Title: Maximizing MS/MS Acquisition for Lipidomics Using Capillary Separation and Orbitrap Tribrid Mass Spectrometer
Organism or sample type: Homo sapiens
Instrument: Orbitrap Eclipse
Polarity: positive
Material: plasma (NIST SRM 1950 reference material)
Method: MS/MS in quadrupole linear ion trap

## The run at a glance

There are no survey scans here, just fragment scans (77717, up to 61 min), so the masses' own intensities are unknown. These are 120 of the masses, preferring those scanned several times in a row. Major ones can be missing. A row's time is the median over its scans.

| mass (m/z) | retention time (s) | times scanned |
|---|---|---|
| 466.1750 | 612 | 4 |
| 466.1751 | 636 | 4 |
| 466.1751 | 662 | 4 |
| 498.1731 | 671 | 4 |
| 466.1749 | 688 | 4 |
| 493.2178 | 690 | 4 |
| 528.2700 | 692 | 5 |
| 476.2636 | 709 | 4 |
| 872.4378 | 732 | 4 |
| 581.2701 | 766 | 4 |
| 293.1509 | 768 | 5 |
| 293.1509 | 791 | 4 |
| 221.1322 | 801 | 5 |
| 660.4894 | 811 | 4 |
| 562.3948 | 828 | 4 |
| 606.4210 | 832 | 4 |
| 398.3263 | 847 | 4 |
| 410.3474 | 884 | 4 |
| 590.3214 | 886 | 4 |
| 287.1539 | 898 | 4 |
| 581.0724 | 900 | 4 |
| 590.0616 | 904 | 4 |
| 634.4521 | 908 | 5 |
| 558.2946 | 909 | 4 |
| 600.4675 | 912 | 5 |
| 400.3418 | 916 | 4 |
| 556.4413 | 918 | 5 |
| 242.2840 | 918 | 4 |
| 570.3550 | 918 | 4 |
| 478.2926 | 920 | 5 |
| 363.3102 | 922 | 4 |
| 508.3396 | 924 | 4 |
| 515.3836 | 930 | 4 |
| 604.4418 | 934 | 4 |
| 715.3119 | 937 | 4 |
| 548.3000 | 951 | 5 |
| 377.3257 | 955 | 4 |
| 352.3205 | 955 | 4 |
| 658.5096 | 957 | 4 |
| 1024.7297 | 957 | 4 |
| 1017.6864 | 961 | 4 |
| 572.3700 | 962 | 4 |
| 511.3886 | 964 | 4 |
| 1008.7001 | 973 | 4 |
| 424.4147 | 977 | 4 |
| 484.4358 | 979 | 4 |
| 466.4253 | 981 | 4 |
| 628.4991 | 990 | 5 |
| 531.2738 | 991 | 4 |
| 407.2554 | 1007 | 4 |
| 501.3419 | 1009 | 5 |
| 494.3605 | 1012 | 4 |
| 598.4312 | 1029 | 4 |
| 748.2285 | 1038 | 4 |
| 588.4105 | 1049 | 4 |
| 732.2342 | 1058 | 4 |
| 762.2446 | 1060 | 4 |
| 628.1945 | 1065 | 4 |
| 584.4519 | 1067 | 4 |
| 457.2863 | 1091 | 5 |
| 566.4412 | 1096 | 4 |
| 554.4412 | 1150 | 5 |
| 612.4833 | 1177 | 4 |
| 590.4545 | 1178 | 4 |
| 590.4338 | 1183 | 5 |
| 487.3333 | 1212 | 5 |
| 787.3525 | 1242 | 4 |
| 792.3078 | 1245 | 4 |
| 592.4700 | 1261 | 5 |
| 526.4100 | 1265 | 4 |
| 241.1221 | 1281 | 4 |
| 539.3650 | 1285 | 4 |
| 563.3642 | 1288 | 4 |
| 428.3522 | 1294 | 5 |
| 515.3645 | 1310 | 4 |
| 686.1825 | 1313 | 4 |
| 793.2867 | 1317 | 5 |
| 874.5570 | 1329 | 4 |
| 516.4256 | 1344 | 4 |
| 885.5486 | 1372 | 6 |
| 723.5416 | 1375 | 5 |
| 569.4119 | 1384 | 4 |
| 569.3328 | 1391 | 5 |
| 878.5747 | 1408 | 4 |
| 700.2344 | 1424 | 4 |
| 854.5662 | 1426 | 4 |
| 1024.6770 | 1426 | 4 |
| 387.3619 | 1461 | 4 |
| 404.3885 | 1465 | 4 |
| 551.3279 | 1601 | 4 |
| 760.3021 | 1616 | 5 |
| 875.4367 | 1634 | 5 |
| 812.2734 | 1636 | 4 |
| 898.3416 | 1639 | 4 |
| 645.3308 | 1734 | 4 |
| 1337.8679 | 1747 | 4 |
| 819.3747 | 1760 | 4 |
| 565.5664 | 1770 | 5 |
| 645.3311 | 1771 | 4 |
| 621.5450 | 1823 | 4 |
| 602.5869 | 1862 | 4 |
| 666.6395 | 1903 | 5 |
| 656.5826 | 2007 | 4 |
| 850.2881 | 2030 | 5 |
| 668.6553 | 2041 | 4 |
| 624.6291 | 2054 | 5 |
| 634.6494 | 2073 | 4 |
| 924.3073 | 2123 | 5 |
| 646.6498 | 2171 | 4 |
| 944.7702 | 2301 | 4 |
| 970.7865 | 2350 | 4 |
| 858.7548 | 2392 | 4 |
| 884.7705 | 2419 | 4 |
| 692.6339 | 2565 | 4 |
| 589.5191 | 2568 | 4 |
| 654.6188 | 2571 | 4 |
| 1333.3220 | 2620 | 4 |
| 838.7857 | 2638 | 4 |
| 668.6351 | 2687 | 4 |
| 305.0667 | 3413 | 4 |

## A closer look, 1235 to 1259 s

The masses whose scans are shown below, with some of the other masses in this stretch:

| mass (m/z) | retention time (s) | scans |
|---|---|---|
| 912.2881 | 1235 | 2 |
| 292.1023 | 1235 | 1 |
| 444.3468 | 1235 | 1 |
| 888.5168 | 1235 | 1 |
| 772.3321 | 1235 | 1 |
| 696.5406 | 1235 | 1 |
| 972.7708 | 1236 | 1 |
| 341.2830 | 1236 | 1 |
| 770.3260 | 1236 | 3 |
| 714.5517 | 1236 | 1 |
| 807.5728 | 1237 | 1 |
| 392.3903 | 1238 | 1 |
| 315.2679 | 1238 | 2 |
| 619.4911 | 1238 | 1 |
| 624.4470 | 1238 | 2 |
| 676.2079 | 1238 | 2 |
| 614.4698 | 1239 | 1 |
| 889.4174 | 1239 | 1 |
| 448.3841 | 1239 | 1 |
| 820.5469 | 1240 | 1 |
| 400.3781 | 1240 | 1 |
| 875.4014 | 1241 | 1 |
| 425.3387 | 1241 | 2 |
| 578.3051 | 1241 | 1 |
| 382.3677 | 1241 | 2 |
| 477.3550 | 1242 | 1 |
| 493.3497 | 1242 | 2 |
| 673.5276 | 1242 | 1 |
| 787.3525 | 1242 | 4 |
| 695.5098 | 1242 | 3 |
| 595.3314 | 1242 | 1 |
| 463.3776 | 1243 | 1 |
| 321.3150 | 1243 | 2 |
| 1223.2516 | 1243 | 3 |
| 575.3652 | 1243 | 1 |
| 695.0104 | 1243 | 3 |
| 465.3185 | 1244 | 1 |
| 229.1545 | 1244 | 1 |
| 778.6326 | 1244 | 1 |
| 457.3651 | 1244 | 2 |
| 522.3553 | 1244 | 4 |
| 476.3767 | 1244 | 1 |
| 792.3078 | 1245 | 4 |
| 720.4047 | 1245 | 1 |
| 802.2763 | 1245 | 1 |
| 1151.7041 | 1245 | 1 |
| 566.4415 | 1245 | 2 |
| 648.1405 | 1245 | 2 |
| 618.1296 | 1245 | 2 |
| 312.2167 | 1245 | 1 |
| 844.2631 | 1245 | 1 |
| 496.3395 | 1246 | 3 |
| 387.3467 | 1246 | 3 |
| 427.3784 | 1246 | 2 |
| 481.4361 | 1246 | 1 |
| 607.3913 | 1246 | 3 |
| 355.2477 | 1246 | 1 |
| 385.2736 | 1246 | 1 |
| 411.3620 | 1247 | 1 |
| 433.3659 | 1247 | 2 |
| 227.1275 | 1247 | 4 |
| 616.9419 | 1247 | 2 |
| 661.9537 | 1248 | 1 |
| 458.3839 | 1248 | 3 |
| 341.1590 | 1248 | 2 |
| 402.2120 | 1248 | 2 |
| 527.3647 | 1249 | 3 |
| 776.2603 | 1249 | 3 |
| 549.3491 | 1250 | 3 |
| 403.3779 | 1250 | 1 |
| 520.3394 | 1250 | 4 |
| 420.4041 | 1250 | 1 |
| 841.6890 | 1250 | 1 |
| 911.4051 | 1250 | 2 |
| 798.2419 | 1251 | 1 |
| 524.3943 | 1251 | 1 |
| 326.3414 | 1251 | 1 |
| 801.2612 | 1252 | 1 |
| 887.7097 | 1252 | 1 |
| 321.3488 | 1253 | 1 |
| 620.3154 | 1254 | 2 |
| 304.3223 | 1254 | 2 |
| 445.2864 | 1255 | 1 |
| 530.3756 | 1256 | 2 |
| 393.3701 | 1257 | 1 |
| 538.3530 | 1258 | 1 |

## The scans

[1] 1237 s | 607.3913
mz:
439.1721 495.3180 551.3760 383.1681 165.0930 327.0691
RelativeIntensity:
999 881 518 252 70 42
Best ion formula, uncertain: C38H56O4P+. A better scan would help confirm this. Much of the strong signal is not assigned to this ion.

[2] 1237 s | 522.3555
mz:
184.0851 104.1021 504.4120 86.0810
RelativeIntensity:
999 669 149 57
Best ion formula, uncertain: C26H53NO7P+.

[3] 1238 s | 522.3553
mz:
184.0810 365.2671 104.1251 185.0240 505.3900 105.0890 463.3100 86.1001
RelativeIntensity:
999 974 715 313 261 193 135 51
Best ion formula, uncertain: C26H53NO7P+.

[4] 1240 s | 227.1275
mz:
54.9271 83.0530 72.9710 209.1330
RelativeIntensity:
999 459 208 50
The ion is C12H19O4+. A better scan would help confirm this. Much of the strong signal is not assigned to this ion.

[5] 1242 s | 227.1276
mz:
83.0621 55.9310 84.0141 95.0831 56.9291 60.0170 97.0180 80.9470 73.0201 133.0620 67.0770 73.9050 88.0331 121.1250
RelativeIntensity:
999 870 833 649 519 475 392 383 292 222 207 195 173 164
The ion is C12H19O4+. A better scan would help confirm this. Much of the strong signal is not assigned to this ion.

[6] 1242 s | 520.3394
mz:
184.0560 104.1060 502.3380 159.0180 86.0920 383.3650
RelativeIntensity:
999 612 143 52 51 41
Best ion formula, uncertain: C26H51NO7P+.

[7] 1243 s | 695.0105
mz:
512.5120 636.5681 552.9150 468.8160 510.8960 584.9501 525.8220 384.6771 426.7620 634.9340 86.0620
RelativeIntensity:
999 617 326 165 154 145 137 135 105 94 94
Reads as inorganic or metal-containing ion.

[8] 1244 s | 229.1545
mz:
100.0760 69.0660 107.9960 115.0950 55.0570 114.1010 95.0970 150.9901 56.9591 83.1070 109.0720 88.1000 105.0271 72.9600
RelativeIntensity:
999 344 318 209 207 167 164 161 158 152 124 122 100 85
Best ion formula, uncertain: C11H21N2O3+.

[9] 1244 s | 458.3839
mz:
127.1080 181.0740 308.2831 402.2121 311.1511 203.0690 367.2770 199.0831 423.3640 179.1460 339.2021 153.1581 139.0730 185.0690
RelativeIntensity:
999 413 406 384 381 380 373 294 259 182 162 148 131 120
No formula scored well. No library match.

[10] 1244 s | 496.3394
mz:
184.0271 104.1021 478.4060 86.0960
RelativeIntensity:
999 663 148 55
The ion is C24H51NO7P+. Likely class: Glycerophospholipids.

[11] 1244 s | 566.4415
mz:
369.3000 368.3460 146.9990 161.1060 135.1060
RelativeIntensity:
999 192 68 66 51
[M+NH4]+ of C33H56O6; a weak lead is cholesteryl galactoside, CC(C)CCCC(C)C1CCC2C3CC=C4CC(OC5OC(CO)C(O)C(O)C5O)CCC4(C)C3CCC12C or something close to it. A better scan would help confirm this.
Ranked candidates for C33H56O6 [M+NH4]+: cholesteryl galactoside, CC(C)CCCC(C)C1CCC2C3CC=C4CC(OC5OC(CO)C(O)C(O)C5O)CCC4(C)C3CCC12C: 0.36; CC(C)CCCC(C)C1CCC2C3CC=C4C(OC5OC(CO)C(O)C(O)C5O)CCCC4(C)C3CCC12C: 0.04; CC(C)CCCC(C)C1CCC2C3CC=C4CC(OCC(=O)OC(CO)(CO)CO)CCC4(C)C3CCC12C: 0.03; other: 0.57

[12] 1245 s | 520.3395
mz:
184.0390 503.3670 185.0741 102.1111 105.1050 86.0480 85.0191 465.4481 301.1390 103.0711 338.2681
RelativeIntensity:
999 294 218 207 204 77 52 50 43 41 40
Best ion formula, uncertain: C26H51NO7P+.

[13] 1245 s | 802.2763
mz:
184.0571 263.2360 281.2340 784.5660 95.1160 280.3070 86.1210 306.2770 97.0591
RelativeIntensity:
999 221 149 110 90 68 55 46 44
Best ion formula, uncertain: C35H48NO20+.

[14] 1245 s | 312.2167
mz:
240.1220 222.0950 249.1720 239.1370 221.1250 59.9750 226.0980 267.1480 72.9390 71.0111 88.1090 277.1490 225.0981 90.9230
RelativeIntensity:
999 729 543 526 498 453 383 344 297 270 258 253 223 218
Best ion formula, uncertain: C17H30NO4+.

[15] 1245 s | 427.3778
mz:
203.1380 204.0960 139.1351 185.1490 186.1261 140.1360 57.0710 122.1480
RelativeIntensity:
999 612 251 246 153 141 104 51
The ion is C26H51O4+. A better scan would help confirm this. Much of the strong signal is not assigned to this ion.

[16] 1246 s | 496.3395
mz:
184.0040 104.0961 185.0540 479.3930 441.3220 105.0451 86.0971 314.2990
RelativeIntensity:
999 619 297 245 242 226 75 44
Best ion formula, uncertain: C24H51NO7P+. A better scan would help confirm this.

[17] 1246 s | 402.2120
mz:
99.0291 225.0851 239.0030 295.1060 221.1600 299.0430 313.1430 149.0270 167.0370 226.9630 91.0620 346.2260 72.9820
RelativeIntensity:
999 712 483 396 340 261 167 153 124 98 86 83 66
Reads as siloxane background ion. A better scan would help confirm this.

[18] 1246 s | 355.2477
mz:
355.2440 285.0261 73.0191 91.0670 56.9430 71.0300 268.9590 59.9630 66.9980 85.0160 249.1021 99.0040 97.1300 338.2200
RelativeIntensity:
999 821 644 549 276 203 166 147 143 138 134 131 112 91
Mass differences fit NH3 to 338.2200. No formula scored well. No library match.

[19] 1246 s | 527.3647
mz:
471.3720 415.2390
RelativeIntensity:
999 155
Ion C33H52O3P+, likely [M+H]+ of C33H51O3P; structure open. Likely class: Benzene and substituted derivatives. A better scan would help confirm this.
Ranked candidates for C33H51O3P [M+H]+: CC(C)(C)OP1Oc2c(cc(C(C)(C)C)cc2C(C)(C)C)Cc2cc(C(C)(C)C)cc(C(C)(C)C)c2O1: 0.09; CCCCOP1Oc2c(cc(C(C)(C)C)cc2C(C)(C)C)Cc2cc(C(C)(C)C)cc(C(C)(C)C)c2O1 (in silico): 0.07; CC(C)COP1Oc2c(cc(C(C)(C)C)cc2C(C)(C)C)Cc2cc(C(C)(C)C)cc(C(C)(C)C)c2O1: 0.05; CCC(C)OP1Oc2c(cc(C(C)(C)C)cc2C(C)(C)C)Cc2cc(C(C)(C)C)cc(C(C)(C)C)c2O1: 0.03; other: 0.76

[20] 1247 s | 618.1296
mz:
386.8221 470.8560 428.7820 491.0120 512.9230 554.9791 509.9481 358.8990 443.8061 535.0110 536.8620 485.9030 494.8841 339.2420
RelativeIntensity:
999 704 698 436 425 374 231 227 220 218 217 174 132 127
Reads as inorganic or metal-containing ion.

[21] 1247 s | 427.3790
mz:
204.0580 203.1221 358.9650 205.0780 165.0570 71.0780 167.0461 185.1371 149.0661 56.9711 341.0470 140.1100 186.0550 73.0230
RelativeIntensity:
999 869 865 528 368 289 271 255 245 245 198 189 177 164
Best ion formula, uncertain: C26H51O4+. A better scan would help confirm this. Much of the strong signal is not assigned to this ion.

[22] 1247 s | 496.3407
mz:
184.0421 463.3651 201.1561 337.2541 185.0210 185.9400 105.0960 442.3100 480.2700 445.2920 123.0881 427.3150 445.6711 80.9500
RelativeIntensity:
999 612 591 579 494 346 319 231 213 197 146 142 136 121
Best ion formula, uncertain: C24H51NO7P+. A better scan would help confirm this. Much of the strong signal is not assigned to this ion.

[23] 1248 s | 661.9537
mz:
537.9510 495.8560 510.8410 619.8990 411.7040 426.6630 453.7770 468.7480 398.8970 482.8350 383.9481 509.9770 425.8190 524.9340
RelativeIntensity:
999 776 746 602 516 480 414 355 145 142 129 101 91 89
Reads as inorganic or metal-containing ion.

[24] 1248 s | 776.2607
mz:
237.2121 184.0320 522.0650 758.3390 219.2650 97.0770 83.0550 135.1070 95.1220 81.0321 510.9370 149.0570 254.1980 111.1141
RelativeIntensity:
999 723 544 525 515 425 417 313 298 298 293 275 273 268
Best ion formula, uncertain: C33H46NO20+. A better scan would help confirm this. Much of the strong signal is not assigned to this ion.

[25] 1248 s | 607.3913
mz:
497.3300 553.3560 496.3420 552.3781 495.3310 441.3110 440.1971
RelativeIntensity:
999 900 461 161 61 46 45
Ion C38H56O4P+, likely [M+H]+ of C38H55O4P; structure open. A better scan would help confirm this.
Ranked candidates for C38H55O4P [M+H]+: CC(C)(C)c1ccc(OP(=O)(Oc2ccc(C(C)(C)C)cc2C(C)(C)C)Oc2ccc(C(C)(C)C)cc2C(C)(C)C)cc1 (in silico): 0.13; (2-tert-butylphenyl) bis(2,4-ditert-butylphenyl) phosphate, CC(C)(C)c1ccc(OP(=O)(Oc2ccccc2C(C)(C)C)Oc2ccc(C(C)(C)C)cc2C(C)(C)C)c(C(C)(C)C)c1: 0.03; other: 0.84

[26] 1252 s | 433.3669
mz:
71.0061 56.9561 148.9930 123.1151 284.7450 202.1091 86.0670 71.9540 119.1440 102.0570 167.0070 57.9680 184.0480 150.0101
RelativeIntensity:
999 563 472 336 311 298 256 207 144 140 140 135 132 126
Best ion formula, uncertain: C28H49O3+. A better scan would help confirm this. Much of the strong signal is not assigned to this ion.

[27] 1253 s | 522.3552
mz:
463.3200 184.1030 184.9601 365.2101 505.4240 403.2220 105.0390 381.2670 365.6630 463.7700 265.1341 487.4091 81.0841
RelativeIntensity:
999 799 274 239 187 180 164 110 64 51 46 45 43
The ion is C26H53NO7P+. A better scan would help confirm this. Much of the strong signal is not assigned to this ion.

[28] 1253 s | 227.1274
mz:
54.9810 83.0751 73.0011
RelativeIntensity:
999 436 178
Best ion formula, uncertain: C12H19O4+. A better scan would help confirm this. Much of the strong signal is not assigned to this ion.

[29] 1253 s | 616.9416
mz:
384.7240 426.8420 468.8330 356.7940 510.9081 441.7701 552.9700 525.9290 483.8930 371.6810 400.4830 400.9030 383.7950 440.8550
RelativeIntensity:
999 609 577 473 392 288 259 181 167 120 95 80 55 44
Reads as inorganic or metal-containing ion.

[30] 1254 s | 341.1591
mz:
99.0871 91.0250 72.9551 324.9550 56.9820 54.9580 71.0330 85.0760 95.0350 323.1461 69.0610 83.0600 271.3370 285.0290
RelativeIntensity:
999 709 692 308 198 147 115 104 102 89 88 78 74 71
No formula scored well. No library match.

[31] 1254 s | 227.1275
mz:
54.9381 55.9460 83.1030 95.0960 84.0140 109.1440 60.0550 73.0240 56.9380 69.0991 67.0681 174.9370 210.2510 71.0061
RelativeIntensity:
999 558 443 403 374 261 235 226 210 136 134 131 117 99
The ion is C12H19O4+. A better scan would help confirm this. Much of the strong signal is not assigned to this ion.

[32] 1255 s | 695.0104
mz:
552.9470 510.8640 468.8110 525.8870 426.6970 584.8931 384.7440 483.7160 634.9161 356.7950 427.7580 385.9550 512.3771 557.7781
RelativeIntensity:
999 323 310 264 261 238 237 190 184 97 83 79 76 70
Reads as inorganic or metal-containing ion.

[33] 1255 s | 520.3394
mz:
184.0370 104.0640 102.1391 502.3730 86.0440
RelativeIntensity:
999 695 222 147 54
Best ion formula, uncertain: C26H51NO7P+. A better scan would help confirm this.

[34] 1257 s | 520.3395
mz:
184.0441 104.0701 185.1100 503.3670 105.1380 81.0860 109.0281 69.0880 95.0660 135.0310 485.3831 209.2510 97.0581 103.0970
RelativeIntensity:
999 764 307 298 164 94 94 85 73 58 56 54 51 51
Best ion formula, uncertain: C26H51NO7P+.

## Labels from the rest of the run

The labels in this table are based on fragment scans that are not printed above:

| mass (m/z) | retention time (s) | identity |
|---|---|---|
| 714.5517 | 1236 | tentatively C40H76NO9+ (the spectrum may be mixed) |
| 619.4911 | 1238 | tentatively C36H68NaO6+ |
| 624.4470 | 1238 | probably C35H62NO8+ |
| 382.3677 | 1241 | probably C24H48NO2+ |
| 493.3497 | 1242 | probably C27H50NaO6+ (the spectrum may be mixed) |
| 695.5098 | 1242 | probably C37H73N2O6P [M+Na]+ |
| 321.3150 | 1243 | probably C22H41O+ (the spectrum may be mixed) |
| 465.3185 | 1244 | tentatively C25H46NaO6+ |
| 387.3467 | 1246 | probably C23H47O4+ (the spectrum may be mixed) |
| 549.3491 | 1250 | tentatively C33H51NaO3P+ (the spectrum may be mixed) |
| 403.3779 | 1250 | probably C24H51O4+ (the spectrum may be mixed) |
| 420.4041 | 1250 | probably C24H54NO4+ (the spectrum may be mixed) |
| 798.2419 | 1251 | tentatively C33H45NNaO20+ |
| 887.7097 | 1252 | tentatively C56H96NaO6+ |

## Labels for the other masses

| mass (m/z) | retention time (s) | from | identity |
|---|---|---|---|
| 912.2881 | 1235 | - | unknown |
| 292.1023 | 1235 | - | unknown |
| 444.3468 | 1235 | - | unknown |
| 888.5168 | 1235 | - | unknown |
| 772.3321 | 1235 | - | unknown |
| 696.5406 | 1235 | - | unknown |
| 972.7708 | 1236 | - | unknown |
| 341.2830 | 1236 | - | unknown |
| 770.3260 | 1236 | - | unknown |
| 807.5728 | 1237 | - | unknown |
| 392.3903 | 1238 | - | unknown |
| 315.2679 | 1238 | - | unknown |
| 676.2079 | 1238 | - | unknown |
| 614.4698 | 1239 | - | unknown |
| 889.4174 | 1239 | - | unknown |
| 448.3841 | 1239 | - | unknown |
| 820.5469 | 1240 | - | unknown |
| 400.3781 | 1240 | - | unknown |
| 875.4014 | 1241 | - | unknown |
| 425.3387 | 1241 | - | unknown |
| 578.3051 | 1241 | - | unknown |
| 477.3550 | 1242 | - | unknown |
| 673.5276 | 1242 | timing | probably [M+H]+ of the molecule that gives 695.5098 (C37H73N2O6P) |
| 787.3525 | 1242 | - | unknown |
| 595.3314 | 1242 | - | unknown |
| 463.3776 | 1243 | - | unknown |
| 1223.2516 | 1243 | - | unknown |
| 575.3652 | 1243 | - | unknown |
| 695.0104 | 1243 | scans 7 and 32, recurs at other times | probably an inorganic or metal-containing ion (perhaps background, or a peak's tail) |
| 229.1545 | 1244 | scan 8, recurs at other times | tentatively C11H21N2O3+ (perhaps background, or a peak's tail) |
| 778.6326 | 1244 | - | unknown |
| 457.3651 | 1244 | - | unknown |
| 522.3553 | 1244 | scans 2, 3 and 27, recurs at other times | tentatively C26H53NO7P+ (perhaps background, or a peak's tail) |
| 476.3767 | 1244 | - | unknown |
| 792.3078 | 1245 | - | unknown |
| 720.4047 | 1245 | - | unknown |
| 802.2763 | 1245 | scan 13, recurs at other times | tentatively C35H48NO20+ (perhaps background, or a peak's tail) |
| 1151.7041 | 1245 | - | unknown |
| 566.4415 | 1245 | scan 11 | tentatively cholesteryl galactoside or an isomer, C33H56O6 [M+NH4]+ |
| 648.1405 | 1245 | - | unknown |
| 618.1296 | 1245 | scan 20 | probably an inorganic or metal-containing ion |
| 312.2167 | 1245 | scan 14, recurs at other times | tentatively C17H30NO4+ (perhaps background, or a peak's tail) |
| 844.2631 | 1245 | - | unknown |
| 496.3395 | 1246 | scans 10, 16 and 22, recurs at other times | C24H51NO7P+ (perhaps background, or a peak's tail) |
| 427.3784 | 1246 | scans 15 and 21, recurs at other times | probably C26H51O4+ (the spectrum may be mixed) (perhaps background, or a peak's tail) |
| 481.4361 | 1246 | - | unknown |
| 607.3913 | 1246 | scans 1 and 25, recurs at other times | probably C38H55O4P [M+H]+ (perhaps background, or a peak's tail) |
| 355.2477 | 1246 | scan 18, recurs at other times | unknown (perhaps background, or a peak's tail) |
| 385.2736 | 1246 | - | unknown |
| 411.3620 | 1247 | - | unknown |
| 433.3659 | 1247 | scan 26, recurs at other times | tentatively C28H49O3+ (the spectrum may be mixed) (perhaps background, or a peak's tail) |
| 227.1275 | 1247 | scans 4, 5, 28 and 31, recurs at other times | probably C12H19O4+ (the spectrum may be mixed) (perhaps background, or a peak's tail) |
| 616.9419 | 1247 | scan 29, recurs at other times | probably an inorganic or metal-containing ion (perhaps background, or a peak's tail) |
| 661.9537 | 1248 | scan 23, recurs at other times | probably an inorganic or metal-containing ion (perhaps background, or a peak's tail) |
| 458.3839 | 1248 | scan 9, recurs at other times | unknown (perhaps background, or a peak's tail) |
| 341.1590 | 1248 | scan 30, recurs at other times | unknown (perhaps background, or a peak's tail) |
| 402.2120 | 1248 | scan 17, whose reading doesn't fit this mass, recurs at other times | unknown (perhaps background, or a peak's tail) |
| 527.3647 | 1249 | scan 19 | probably C33H51O3P [M+H]+ |
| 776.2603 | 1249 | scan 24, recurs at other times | tentatively C33H46NO20+ (the spectrum may be mixed) (perhaps background, or a peak's tail) |
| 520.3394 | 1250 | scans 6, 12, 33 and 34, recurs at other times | tentatively C26H51NO7P+ (perhaps background, or a peak's tail) |
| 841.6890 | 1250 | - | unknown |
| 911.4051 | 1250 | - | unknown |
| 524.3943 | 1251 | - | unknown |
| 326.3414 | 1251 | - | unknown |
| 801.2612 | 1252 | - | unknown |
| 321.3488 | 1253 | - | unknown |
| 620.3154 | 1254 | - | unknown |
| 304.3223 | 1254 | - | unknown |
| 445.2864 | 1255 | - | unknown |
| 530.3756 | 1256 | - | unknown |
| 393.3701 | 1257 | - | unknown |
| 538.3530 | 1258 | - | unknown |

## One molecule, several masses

- At 1242 s, 2 masses probably come from one molecule, C37H73N2O6P: 695.5098 [M+Na]+ and 673.5276 [M+H]+.